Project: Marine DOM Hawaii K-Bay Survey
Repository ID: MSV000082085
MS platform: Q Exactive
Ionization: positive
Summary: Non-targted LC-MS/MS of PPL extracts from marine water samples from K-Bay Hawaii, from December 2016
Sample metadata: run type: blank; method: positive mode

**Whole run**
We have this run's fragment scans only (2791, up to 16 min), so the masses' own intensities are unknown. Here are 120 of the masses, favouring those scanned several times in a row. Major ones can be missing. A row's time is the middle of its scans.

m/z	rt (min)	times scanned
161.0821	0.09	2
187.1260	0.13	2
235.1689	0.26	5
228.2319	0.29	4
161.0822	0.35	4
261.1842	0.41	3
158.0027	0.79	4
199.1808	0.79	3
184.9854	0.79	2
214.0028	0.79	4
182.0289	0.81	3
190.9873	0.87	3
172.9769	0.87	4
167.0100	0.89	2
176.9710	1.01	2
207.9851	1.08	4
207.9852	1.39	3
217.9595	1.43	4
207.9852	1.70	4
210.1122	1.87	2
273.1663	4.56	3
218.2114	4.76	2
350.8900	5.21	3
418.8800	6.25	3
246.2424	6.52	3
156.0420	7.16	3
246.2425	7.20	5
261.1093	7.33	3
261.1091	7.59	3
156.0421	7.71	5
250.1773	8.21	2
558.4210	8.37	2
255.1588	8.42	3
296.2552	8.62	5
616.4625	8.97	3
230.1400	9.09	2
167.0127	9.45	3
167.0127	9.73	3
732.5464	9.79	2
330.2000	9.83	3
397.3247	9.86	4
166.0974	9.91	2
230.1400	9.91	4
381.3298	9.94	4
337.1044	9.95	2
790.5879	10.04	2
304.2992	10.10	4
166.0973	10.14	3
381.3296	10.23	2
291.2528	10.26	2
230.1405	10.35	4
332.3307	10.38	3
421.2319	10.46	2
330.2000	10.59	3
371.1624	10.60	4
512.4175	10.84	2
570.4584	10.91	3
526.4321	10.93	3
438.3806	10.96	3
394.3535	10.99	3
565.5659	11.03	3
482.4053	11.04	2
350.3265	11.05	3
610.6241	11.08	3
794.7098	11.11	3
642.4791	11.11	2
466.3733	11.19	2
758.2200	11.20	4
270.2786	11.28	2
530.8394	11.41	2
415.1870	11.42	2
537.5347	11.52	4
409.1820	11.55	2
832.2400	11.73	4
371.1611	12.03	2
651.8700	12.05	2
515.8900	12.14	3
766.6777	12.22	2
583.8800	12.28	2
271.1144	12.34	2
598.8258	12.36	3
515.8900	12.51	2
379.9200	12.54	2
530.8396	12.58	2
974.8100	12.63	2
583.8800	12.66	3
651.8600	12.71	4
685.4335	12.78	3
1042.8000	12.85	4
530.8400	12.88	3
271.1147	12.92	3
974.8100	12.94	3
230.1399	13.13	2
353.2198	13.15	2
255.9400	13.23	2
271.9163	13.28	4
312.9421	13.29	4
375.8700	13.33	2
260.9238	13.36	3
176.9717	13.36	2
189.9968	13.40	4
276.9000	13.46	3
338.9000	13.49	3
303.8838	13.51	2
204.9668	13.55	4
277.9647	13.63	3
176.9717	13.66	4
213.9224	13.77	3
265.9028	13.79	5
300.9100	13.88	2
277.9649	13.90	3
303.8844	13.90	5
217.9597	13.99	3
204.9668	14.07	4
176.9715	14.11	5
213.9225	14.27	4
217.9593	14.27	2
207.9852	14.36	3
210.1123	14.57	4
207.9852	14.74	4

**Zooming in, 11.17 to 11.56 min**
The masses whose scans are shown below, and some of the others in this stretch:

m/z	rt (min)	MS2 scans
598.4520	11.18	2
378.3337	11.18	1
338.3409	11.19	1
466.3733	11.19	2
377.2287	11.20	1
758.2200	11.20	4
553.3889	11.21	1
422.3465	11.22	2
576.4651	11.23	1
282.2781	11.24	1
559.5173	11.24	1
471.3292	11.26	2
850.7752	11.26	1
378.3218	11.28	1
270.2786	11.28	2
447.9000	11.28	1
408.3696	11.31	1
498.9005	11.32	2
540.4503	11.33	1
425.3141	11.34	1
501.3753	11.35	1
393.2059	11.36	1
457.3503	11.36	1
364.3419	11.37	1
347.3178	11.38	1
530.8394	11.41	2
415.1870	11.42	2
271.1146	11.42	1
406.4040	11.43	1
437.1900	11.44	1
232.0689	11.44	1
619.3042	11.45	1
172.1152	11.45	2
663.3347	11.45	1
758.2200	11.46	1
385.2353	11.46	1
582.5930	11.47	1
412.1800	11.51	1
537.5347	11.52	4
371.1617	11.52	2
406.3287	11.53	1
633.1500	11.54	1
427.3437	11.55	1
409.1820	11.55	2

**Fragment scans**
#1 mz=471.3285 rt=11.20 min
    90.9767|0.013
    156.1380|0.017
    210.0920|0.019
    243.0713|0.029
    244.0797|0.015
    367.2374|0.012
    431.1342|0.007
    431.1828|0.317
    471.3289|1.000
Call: Composition C24H48NaO7+; not identified further. Another ion of the same compound would help confirm this.

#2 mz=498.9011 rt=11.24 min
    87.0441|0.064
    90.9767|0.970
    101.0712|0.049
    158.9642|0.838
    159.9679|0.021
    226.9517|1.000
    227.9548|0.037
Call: Likely salt cluster ion. Estimated probability 0.96.

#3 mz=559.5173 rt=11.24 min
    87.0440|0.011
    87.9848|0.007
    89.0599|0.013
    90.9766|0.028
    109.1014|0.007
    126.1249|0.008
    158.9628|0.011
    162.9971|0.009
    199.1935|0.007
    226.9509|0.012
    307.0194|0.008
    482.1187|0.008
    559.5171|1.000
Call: No confident match or formula.

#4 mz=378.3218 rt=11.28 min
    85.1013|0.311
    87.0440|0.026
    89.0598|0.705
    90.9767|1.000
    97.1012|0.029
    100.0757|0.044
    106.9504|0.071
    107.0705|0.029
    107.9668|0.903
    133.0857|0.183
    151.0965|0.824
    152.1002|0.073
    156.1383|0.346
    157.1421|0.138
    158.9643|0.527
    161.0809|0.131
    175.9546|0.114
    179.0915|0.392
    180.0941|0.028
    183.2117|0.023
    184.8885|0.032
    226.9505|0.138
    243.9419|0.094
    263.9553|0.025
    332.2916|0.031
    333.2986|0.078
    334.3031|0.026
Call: Ion formula probably C20H44NO5+. The call may need more than this one scan. Estimated probability 0.52.
Peak assignments: 85.1013 C6H13+; 151.0965 C6H15O4+; 156.1383 C9H18NO+; 161.0809 C7H13O4+; 179.0915 C7H15O5+ (loss of C13H29N); 333.2986 C19H41O4+ (loss of CH3NO)

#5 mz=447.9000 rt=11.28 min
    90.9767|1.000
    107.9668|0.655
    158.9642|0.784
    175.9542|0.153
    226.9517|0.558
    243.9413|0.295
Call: Likely inorganic or metal-containing ion. Estimated probability 0.80.

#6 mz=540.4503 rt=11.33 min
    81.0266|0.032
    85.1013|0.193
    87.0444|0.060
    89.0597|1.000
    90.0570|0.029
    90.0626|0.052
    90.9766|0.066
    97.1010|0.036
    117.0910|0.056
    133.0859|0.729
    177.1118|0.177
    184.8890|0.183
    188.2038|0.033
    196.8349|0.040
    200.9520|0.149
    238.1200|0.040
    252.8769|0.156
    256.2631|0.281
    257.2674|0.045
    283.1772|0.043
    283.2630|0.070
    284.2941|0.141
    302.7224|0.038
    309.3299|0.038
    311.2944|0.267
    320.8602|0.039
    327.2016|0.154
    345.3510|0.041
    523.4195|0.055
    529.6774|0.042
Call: Ion formula probably C28H62NO8+. A better scan would help confirm this. Estimated probability 0.79.
Peak assignments: 85.1013 C6H13+; 87.0444 C4H7O2+; 117.0910 C6H13O2+; 256.2631 C16H34NO+; 283.2630 C18H35O2+; 284.2941 C18H38NO+; 327.2016 C14H31O8+; 345.3510 C25H45+; 523.4195 C28H59O8+ (loss of NH3)

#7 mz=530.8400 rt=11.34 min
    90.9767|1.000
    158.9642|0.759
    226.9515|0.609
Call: Likely salt cluster ion: C5H9O12Cl2Na7K+. Estimated probability 0.85.

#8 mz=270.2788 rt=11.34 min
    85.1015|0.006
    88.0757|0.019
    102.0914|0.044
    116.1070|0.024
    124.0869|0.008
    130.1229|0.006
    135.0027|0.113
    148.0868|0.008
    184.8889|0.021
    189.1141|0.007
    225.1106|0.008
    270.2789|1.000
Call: C17H36NO+; most likely C17H35NO as [M+H]+. No structure assigned.

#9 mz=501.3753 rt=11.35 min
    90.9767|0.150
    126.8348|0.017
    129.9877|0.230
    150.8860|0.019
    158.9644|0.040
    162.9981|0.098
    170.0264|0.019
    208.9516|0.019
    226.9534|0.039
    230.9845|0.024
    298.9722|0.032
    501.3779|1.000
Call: Composition C26H54NaO7+; not identified further. Another ion of the same compound would help confirm this.

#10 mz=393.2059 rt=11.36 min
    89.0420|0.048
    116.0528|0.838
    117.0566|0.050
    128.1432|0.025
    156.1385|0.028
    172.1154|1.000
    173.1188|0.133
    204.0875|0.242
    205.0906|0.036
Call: C18H37N2OS3+; most likely C18H36N2OS3 as [M+H]+. No structure assigned. Estimated probability 0.75.
Peak assignments: 89.0420 C4H9S+; 116.0528 C5H10NS+; 172.1154 C9H18NS+; 204.0875 C9H18NS2+ (loss of C9H19NOS)
Ranked candidates for C18H36N2OS3 [M+H]+: CCCCN(CCCC)C(=O)SSC(=S)N(CCCC)CCCC (in silico): 0.10; CCCCN(CCCC)C(=S)S(=O)C(=S)N(CCCC)CCCC (in silico): 0.05; something else: 0.85

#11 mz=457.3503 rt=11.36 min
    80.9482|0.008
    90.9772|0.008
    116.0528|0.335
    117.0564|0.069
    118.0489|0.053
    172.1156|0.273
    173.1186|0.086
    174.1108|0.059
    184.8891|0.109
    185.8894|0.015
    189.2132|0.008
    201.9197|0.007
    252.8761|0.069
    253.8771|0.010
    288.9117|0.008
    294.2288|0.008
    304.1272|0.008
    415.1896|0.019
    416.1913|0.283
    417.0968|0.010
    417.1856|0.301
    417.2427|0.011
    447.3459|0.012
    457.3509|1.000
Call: Composition C24H50NaO6+; not identified further. Another ion of the same compound would help confirm this. Some main peaks are unassigned, so the spectrum may be mixed.

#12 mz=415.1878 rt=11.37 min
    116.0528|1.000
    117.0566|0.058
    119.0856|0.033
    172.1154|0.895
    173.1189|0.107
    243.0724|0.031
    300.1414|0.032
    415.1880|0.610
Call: Elutes with scan 10, and the two masses fit one molecule, C18H36N2OS3, as [M+H]+ there and [M+Na]+ here. The ion is then C18H36N2NaOS3+.
Peak assignments: 116.0528 C5H10NS+; 172.1154 C9H18NS+; 415.1880 C18H36N2NaOS3+ (precursor)

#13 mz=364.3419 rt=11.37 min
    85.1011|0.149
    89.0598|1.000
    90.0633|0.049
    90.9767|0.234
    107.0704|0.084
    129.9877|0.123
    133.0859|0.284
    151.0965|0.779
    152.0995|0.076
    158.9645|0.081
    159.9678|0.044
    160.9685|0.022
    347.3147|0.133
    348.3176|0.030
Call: [M+NH4]+ of C20H42O4; a weak lead is 2-[2-(2-tetradecoxyethoxy)ethoxy]ethanol, CCCCCCCCCCCCCCOCCOCCOCCO or something close to it. Estimated probability 0.59.
Peak assignments: 85.1011 C6H13+; 107.0704 C4H11O3+; 151.0965 C6H15O4+; 347.3147 C20H43O4+ (loss of NH3)

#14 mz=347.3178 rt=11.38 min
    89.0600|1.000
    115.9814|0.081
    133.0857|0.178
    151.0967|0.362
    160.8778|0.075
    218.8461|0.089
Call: Elutes with scan 13, and together they fit one molecule, C20H42O4, as [M+NH4]+ there and [M+H]+ here. [M+H]+ of C20H42O4; a weak lead is 2-[2-(2-tetradecoxyethoxy)ethoxy]ethanol, CCCCCCCCCCCCCCOCCOCCOCCO or something close to it. Estimated probability 0.53.
Peak assignments: 151.0967 C6H15O4+ (loss of C14H28)

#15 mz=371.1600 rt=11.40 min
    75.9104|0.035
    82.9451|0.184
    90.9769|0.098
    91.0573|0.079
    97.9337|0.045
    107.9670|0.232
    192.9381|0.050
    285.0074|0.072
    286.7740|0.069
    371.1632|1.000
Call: Likely siloxane background ion. A better scan would help confirm this. Estimated probability 0.84.

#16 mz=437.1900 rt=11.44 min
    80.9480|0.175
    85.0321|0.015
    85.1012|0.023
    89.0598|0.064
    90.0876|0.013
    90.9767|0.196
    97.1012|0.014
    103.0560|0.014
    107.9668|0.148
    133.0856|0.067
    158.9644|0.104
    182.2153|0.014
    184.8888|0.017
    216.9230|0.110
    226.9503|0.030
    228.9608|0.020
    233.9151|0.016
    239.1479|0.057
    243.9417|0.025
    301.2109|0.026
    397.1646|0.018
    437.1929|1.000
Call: Unassigned.

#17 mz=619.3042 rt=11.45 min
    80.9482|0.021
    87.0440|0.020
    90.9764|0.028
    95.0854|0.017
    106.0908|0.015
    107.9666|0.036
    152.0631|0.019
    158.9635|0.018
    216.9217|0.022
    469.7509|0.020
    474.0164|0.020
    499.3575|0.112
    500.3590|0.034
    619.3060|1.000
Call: No annotation.

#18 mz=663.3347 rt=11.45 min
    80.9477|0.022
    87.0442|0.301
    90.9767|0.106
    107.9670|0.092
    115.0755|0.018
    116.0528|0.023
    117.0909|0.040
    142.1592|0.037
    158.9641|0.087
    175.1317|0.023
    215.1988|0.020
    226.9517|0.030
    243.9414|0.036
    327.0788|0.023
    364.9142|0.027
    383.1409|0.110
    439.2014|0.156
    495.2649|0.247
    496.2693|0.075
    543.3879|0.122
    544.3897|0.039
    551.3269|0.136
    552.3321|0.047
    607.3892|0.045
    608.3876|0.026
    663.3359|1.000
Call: Ion formula probably C31H47N6O10+. The call may need more than this one scan. Estimated probability 0.57.
Peak assignments: 87.0442 C4H7O2+; 115.0755 C6H11O2+; 117.0909 C6H13O2+; 142.1592 C9H20N+; 215.1988 C9H23N6+; 383.1409 C12H23N4O10+; 495.2649 C20H39N4O10+ (loss of C11H8N2); 663.3359 C31H47N6O10+ (precursor)
Ranked candidates for C31H46N6O10 [M+H]+: CC(NC(=O)C1CCCN1C(=O)C(NC(=O)C(Cc1ccccc1)NC(=O)C(N)CCC(=O)O)C(C)O)C(=O)NC(C(=O)O)C(C)C (in silico): 0.10; something else: 0.90

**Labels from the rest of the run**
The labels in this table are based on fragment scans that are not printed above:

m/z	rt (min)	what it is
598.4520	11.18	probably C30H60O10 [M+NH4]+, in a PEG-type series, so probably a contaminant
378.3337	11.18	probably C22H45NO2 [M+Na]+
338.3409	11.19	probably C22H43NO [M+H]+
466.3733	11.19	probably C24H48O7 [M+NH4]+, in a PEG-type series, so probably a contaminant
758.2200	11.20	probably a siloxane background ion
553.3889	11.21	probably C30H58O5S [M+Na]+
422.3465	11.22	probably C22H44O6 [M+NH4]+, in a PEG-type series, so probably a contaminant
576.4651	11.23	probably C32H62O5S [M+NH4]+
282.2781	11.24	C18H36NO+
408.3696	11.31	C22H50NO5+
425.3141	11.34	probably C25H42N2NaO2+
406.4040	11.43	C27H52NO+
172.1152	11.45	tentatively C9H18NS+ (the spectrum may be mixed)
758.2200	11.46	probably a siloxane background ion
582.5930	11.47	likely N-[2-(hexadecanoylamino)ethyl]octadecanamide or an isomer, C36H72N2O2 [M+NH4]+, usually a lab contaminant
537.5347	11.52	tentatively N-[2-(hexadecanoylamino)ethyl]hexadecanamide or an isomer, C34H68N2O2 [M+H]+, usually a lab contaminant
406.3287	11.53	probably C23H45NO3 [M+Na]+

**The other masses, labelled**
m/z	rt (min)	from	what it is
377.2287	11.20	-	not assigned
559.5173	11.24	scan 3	not assigned
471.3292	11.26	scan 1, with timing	probably [M+Na]+ of the molecule that gives 466.3733 (C24H48O7), in a PEG-type series, so probably a contaminant
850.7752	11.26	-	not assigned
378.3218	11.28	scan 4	tentatively C20H44NO5+, in a PEG-type series, so probably a contaminant
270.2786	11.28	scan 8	probably C17H35NO [M+H]+
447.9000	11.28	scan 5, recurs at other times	probably an inorganic or metal-containing ion (perhaps background, or a peak's tail)
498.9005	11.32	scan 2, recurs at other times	probably a salt cluster ion (perhaps background, or a peak's tail)
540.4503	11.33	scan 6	tentatively C28H62NO8+
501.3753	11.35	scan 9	probably C26H54NaO7+
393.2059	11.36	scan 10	probably C18H36N2OS3 [M+H]+
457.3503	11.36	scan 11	probably C24H50NaO6+ (the spectrum may be mixed)
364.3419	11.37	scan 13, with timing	probably [M+NH4]+ of the molecule that gives 347.3178 (tentatively 2-[2-(2-tetradecoxyethoxy)ethoxy]ethanol or an isomer), usually a lab contaminant
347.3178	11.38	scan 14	tentatively 2-[2-(2-tetradecoxyethoxy)ethoxy]ethanol or an isomer, C20H42O4 [M+H]+, usually a lab contaminant
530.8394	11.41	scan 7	probably a salt cluster ion
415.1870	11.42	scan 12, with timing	probably [M+Na]+ of the molecule that gives 393.2059 (C18H36N2OS3)
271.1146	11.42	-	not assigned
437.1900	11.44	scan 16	not assigned
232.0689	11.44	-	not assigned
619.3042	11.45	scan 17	not assigned
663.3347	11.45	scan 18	tentatively C31H47N6O10+
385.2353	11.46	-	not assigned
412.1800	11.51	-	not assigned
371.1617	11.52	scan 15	probably a siloxane background ion
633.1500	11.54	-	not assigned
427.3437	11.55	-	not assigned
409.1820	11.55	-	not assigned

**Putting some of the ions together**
- At 11.19 min, 2 masses probably come from one molecule, C24H48O7, in a PEG-type series, so probably a contaminant: 466.3733 [M+NH4]+ and 471.3292 [M+Na]+.
- At 11.36 min, 2 masses probably come from one molecule, C18H36N2OS3: 393.2059 [M+H]+ and 415.1870 [M+Na]+.
- At 11.38 min, 2 masses probably come from one molecule, tentatively 2-[2-(2-tetradecoxyethoxy)ethoxy]ethanol or an isomer (C20H42O4), usually a lab contaminant: 347.3178 [M+H]+ and 364.3419 [M+NH4]+.